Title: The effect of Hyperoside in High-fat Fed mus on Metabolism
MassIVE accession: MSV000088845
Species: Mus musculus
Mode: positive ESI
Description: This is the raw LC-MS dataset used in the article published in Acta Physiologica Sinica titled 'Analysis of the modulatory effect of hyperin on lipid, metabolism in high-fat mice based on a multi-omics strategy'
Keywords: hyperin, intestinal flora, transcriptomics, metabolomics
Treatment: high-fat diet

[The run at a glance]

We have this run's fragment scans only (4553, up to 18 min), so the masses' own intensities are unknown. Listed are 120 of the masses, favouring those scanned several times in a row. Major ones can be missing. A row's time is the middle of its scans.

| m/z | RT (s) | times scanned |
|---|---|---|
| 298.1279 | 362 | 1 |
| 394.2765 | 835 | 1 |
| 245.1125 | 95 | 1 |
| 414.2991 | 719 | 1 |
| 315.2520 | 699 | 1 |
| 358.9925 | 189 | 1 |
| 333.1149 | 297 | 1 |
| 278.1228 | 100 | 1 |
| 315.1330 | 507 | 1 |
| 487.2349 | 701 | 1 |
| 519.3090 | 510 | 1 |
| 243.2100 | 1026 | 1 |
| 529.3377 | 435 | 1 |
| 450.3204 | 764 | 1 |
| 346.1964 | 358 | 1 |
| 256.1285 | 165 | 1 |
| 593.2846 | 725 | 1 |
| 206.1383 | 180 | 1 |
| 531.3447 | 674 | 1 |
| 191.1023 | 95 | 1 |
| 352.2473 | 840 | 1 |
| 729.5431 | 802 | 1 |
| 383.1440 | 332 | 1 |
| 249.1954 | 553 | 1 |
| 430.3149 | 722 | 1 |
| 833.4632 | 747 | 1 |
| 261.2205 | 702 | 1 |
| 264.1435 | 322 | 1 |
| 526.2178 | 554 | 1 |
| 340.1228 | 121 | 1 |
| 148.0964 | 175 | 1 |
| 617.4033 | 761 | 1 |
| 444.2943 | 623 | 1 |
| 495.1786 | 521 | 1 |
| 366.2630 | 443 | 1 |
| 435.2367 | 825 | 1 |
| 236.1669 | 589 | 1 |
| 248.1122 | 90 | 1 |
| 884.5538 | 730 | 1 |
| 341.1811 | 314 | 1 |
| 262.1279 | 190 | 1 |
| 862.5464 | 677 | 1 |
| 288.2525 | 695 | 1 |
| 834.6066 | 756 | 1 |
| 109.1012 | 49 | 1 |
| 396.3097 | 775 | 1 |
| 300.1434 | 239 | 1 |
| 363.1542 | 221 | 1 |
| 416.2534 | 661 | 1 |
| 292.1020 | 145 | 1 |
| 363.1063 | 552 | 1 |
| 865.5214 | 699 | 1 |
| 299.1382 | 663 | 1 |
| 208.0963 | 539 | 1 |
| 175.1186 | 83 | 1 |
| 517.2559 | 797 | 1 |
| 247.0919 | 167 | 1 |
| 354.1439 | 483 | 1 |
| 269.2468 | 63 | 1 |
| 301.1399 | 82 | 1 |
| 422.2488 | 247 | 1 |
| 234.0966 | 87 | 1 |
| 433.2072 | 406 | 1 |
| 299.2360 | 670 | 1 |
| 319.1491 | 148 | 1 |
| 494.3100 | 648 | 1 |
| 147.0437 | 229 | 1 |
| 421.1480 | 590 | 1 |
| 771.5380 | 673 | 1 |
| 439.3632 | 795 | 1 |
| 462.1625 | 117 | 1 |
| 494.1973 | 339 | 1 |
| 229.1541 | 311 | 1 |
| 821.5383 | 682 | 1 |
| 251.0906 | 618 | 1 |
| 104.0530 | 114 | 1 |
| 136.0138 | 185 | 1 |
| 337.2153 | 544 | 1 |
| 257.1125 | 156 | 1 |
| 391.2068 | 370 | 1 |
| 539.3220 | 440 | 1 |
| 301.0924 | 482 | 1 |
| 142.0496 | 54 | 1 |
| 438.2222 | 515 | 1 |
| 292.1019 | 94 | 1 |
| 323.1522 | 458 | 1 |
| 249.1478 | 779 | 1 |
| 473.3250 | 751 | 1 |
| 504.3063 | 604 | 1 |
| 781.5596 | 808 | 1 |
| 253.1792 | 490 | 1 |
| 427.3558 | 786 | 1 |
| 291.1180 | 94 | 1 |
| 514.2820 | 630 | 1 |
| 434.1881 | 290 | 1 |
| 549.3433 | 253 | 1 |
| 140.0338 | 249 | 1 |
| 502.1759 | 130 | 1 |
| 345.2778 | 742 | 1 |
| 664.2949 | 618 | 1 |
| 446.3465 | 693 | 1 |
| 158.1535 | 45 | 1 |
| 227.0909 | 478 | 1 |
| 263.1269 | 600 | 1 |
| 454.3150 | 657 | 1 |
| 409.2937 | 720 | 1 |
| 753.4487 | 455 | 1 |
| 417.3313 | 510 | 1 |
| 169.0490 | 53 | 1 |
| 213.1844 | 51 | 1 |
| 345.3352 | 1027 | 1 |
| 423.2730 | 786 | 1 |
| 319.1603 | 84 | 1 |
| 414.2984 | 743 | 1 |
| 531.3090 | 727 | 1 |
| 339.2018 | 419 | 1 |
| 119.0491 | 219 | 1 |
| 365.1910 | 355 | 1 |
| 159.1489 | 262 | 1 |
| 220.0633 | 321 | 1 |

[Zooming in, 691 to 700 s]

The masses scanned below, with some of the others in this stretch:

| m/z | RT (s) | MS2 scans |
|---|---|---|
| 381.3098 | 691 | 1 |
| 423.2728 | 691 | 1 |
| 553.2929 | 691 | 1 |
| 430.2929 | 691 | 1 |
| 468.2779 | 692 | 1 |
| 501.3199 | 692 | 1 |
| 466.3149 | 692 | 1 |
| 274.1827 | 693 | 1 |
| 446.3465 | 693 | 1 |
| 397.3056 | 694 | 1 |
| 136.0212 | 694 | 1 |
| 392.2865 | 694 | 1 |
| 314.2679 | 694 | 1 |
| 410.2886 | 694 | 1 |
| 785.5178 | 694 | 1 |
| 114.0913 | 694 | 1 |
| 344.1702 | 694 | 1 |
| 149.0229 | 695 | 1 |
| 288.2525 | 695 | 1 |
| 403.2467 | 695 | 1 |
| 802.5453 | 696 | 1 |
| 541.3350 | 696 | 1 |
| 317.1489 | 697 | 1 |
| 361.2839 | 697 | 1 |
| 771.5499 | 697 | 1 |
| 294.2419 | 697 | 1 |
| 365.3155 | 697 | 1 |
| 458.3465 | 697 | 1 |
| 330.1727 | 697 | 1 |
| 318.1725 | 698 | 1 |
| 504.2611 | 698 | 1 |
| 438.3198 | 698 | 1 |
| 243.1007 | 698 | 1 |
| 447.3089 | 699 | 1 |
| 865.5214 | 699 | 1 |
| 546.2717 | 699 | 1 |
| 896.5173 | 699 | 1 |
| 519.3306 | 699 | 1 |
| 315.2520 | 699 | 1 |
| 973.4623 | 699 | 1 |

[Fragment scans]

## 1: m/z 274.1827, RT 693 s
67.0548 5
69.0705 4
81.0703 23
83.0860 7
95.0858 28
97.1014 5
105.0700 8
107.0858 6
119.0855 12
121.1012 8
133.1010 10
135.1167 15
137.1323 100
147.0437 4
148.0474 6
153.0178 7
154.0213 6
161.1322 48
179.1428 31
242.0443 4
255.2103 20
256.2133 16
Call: Assigned product ions: 161.1322 C12H17+, 137.1323 C10H17+. Ion formula C14H28NO2S+; adduct and structure open. Confidence 0.96.

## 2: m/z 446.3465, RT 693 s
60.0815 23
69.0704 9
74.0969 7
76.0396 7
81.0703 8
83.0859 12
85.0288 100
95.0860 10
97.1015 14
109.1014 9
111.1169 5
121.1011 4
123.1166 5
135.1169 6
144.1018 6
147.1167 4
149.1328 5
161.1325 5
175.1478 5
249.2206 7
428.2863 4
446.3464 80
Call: CAR 17:0;O2, C24H47NO6, [M+H]+; acylcarnitine by its class-specific fragments.

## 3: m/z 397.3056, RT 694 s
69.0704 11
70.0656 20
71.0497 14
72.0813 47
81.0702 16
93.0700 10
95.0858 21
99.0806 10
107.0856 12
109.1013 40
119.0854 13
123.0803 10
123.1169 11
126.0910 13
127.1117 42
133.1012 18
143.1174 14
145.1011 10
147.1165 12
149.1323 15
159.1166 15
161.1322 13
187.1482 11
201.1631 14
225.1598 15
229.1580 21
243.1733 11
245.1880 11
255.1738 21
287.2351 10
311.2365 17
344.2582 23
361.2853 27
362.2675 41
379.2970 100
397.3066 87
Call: Mass differences fit 2 H2O to 361.2853. Tentative composition C22H41N2O4+. Confidence 0.77.

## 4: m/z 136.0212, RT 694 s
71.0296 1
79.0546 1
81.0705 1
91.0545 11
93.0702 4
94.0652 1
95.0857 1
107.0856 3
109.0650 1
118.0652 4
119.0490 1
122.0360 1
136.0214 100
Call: Tentative composition C7H6NS+. This spectrum alone may not be enough to confirm it.

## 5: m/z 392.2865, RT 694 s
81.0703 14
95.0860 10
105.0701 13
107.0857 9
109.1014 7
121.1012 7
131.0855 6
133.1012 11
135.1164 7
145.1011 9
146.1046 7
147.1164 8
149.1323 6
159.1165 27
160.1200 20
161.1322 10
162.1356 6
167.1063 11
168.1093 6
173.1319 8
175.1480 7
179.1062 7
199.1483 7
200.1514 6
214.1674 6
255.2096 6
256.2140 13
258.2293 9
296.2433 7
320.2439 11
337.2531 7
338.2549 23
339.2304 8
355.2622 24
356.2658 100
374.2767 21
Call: Mass differences fit H2O to 374.2767, 2 H2O to 356.2658, 3 H2O to 338.2549. By mass alone: 161.1322 C12H17+, 159.1165 C12H15+, 133.1012 C10H13+, 105.0701 C8H9+, 81.0703 C6H9+. Formula: undetermined. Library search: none.

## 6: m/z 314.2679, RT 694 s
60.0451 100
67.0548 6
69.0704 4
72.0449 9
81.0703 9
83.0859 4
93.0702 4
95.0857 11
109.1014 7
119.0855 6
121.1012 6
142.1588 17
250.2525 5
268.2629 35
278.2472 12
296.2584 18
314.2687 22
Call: Ion formula C18H36NO3+; adduct and structure open. Confidence 1.00.

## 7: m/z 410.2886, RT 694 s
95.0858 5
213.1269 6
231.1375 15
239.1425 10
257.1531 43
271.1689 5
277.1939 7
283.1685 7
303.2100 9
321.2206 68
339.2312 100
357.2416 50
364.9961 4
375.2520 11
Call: Mass differences fit H2O + NH3 to 375.2520. Fragments: 357.2416 C23H33O3+, 339.2312 C23H31O2+, 321.2206 C23H29O+. Tentatively CC(CC(=O)O)C1CCC2C3C(=O)CC4CC(O)CCC4(C)C3CC(O)C12C or a related isomer (C23H36O5, [M+NH4]+). Confidence 0.52.
Chance of each structure for C23H36O5 [M+NH4]+: CC(CC(=O)O)C1CCC2C3C(=O)CC4CC(O)CCC4(C)C3CC(O)C12C (0.30); CC12CCC(O)CC1CC(=O)C1C2CC(O)C2(C)C(CCCC(=O)O)CCC12 (0.05); CC(CCC(=O)O)C1CCC2C3C(O)CC4CC(O)CCC4(C)C3CC3OC312 (0.04); none of these (0.61)

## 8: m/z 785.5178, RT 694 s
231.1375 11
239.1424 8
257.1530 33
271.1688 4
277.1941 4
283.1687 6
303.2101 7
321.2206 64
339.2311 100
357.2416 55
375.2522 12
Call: Tentative composition C46H73O10+. Confidence 0.77. Likely class: Steroids and steroid derivatives.

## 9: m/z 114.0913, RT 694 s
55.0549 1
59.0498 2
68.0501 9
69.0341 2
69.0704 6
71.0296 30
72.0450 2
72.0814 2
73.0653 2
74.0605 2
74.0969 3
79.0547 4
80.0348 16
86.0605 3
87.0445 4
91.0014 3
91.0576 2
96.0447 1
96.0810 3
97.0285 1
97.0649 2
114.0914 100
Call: Mass differences fit H2O to 96.0810, H2O + NH3 to 79.0547, CH3NO to 69.0704, C2H6O to 68.0501. Tentative composition C6H12NO+. This spectrum alone may not be enough to confirm it.

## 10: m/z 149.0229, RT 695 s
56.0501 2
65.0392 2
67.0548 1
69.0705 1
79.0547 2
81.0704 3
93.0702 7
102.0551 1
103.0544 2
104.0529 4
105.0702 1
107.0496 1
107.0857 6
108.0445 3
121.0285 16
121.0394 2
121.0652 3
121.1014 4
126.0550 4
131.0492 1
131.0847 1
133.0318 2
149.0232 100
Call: Mass differences fit CO to 121.0285. Tentative composition C8H5O3+. This spectrum alone may not be enough to confirm it.

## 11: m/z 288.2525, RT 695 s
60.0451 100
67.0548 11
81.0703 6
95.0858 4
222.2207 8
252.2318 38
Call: Fragment formulas: 252.2318 C16H30NO+, 222.2207 C15H28N+, 95.0858 C7H11+, 81.0703 C6H9+, 67.0548 C5H7+, 60.0451 C2H6NO+. Likely formula C16H33NO3 ([M+H]+, ion C16H34NO3+). Confidence 0.98.

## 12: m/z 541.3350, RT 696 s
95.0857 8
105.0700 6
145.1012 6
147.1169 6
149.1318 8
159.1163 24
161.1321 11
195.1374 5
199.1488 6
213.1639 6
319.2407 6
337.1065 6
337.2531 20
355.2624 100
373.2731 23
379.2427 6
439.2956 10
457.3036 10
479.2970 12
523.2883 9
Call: Likely formula C29H48O9 ([M+H]+, ion C29H49O9+).

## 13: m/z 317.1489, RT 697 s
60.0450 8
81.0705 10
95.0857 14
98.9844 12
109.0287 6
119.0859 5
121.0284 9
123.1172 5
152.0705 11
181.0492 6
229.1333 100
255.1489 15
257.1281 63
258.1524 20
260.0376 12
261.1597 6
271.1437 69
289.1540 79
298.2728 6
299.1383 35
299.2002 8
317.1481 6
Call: Likely formula C17H20N2O4 ([M+H]+, ion C17H21N2O4+). Confidence 0.82.
Chance of each structure for C17H20N2O4 [M+H]+: CCC1=C(C)C(=O)NC1=Cc1[nH]c(C=O)c(CCC(=O)O)c1C (in silico) (0.11); CCC1=C(C)C(=Cc2[nH]c(C=O)c(CCC(=O)O)c2C)NC1=O (in silico) (0.05); none of these (0.84)

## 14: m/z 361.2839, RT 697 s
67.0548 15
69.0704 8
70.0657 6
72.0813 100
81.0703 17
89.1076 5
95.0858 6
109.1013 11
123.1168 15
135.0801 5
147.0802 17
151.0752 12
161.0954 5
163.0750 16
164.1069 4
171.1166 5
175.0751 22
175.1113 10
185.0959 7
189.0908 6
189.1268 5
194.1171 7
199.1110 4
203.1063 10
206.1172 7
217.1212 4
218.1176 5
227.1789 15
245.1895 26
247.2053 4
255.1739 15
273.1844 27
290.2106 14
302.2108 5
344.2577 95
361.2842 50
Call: Ion formula C22H37N2O2+; adduct and structure open. Confidence 0.99.

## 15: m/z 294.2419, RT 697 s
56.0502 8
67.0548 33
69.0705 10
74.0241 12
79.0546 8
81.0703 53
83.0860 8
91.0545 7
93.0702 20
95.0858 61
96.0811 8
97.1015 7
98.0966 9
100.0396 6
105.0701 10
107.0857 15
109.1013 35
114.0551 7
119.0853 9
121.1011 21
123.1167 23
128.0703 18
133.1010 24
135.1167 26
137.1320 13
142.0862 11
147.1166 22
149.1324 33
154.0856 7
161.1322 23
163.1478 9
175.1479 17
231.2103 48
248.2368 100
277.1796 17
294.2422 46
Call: Peaks explained: 248.2368 C17H30N+, 231.2103 C17H27+, 95.0858 C7H11+, 81.0703 C6H9+. Ion formula C18H32NO2+; adduct and structure open. Confidence 1.00.
Chance of each structure for C18H31NO2 [M+H]+: 2-aminooctadeca-9,12,15-trienoic acid, CCC=CCC=CCC=CCCCCCCC(N)C(=O)O (0.14); none of these (0.86)

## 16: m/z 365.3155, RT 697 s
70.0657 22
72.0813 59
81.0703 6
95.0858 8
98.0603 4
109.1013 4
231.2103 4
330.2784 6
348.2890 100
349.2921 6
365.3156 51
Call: Mass differences fit NH3 to 348.2890. A weak lead: FA 18:3;O amide of putrescine, C22H40N2O2, [M+H]+. Confidence 0.85.

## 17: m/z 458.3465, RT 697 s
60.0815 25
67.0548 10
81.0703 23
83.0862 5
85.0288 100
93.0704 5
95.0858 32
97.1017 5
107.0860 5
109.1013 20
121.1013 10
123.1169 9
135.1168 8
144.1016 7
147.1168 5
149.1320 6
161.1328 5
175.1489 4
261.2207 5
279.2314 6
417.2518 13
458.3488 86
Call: Lipid: CAR 18:1;O2 (C25H47NO6, [M+H]+).

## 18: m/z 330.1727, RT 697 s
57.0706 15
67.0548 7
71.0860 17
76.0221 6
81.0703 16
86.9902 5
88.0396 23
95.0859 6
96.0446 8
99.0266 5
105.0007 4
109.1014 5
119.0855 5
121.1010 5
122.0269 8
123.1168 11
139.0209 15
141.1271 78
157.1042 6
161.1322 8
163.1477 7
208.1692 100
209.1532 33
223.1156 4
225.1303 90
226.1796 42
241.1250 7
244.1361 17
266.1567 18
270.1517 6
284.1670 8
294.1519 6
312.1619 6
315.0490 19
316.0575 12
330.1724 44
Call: Fragments: 226.1796 C13H24NO2+, 225.1303 C13H21OS+, 209.1532 C13H21O2+, 208.1692 C13H22NO+, 141.1271 C9H17O+, 88.0396 C3H6NO2+. Ion formula C16H28NO4S+; adduct and structure open. Confidence 0.99.

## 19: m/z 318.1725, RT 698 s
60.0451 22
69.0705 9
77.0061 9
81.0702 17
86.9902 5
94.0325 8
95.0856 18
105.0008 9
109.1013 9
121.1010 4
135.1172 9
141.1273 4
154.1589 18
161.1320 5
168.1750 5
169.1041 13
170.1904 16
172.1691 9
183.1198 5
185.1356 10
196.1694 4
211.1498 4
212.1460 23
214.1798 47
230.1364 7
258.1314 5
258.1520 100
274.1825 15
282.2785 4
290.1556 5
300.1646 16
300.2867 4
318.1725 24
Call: Mass differences fit CO2 to 274.1825, C2H4O2 to 258.1520. Likely formula C15H27NO4S ([M+H]+, ion C15H28NO4S+). Confidence 0.82. Likely class: Carboxylic acids and derivatives.

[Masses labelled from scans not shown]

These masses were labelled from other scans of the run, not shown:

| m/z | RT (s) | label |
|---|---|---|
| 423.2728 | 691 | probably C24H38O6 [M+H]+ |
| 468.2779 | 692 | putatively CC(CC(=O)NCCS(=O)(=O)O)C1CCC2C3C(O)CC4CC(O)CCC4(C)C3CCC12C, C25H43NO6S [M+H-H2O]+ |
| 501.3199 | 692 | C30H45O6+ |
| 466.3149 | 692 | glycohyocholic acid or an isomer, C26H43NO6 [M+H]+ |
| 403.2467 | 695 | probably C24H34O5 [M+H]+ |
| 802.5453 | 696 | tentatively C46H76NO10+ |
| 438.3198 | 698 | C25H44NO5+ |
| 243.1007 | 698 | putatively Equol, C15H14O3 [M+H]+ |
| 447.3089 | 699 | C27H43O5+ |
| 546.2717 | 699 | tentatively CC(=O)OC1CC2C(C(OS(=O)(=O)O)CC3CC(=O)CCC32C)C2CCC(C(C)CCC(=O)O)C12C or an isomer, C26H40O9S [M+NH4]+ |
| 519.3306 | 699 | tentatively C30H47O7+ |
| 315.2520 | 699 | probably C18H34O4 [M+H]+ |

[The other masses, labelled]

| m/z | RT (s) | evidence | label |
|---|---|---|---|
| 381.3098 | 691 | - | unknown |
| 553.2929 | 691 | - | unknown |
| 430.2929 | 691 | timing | probably [M+H-2H2O]+ of the molecule that gives 466.3149 (glycohyocholic acid or an isomer) |
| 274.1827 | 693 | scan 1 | C14H28NO2S+ |
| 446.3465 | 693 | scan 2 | CAR 17:0;O2, C24H47NO6 [M+H]+ |
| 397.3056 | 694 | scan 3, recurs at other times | tentatively C22H41N2O4+ (perhaps background, or a peak's tail) |
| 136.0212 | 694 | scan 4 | tentatively C7H6NS+ |
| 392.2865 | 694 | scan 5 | unknown |
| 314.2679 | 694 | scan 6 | C18H36NO3+ |
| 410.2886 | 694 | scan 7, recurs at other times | tentatively CC(CC(=O)O)C1CCC2C3C(=O)CC4CC(O)CCC4(C)C3CC(O)C12C or an isomer, C23H36O5 [M+NH4]+ (perhaps background, or a peak's tail) |
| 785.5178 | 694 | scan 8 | tentatively C46H73O10+ |
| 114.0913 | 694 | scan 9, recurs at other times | tentatively C6H12NO+ (perhaps background, or a peak's tail) |
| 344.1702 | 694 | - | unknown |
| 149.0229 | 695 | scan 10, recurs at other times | tentatively C8H5O3+ (perhaps background, or a peak's tail) |
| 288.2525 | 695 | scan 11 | probably C16H33NO3 [M+H]+ |
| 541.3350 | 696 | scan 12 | probably C29H48O9 [M+H]+ |
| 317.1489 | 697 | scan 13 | probably C17H20N2O4 [M+H]+ |
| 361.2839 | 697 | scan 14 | C22H37N2O2+ |
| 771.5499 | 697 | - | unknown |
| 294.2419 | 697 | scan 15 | C18H32NO2+ |
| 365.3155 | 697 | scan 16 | tentatively FA 18:3;O amide of putrescine, C22H40N2O2 [M+H]+ |
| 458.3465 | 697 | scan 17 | CAR 18:1;O2, C25H47NO6 [M+H]+ |
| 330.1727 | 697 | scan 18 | C16H28NO4S+ |
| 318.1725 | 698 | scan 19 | probably C15H27NO4S [M+H]+ |
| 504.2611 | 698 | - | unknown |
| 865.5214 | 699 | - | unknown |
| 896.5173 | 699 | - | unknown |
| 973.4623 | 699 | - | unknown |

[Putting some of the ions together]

- At 692 s, 2 masses probably come from one molecule, glycohyocholic acid or an isomer (C26H43NO6): 466.3149 [M+H]+ and 430.2929 [M+H-2H2O]+.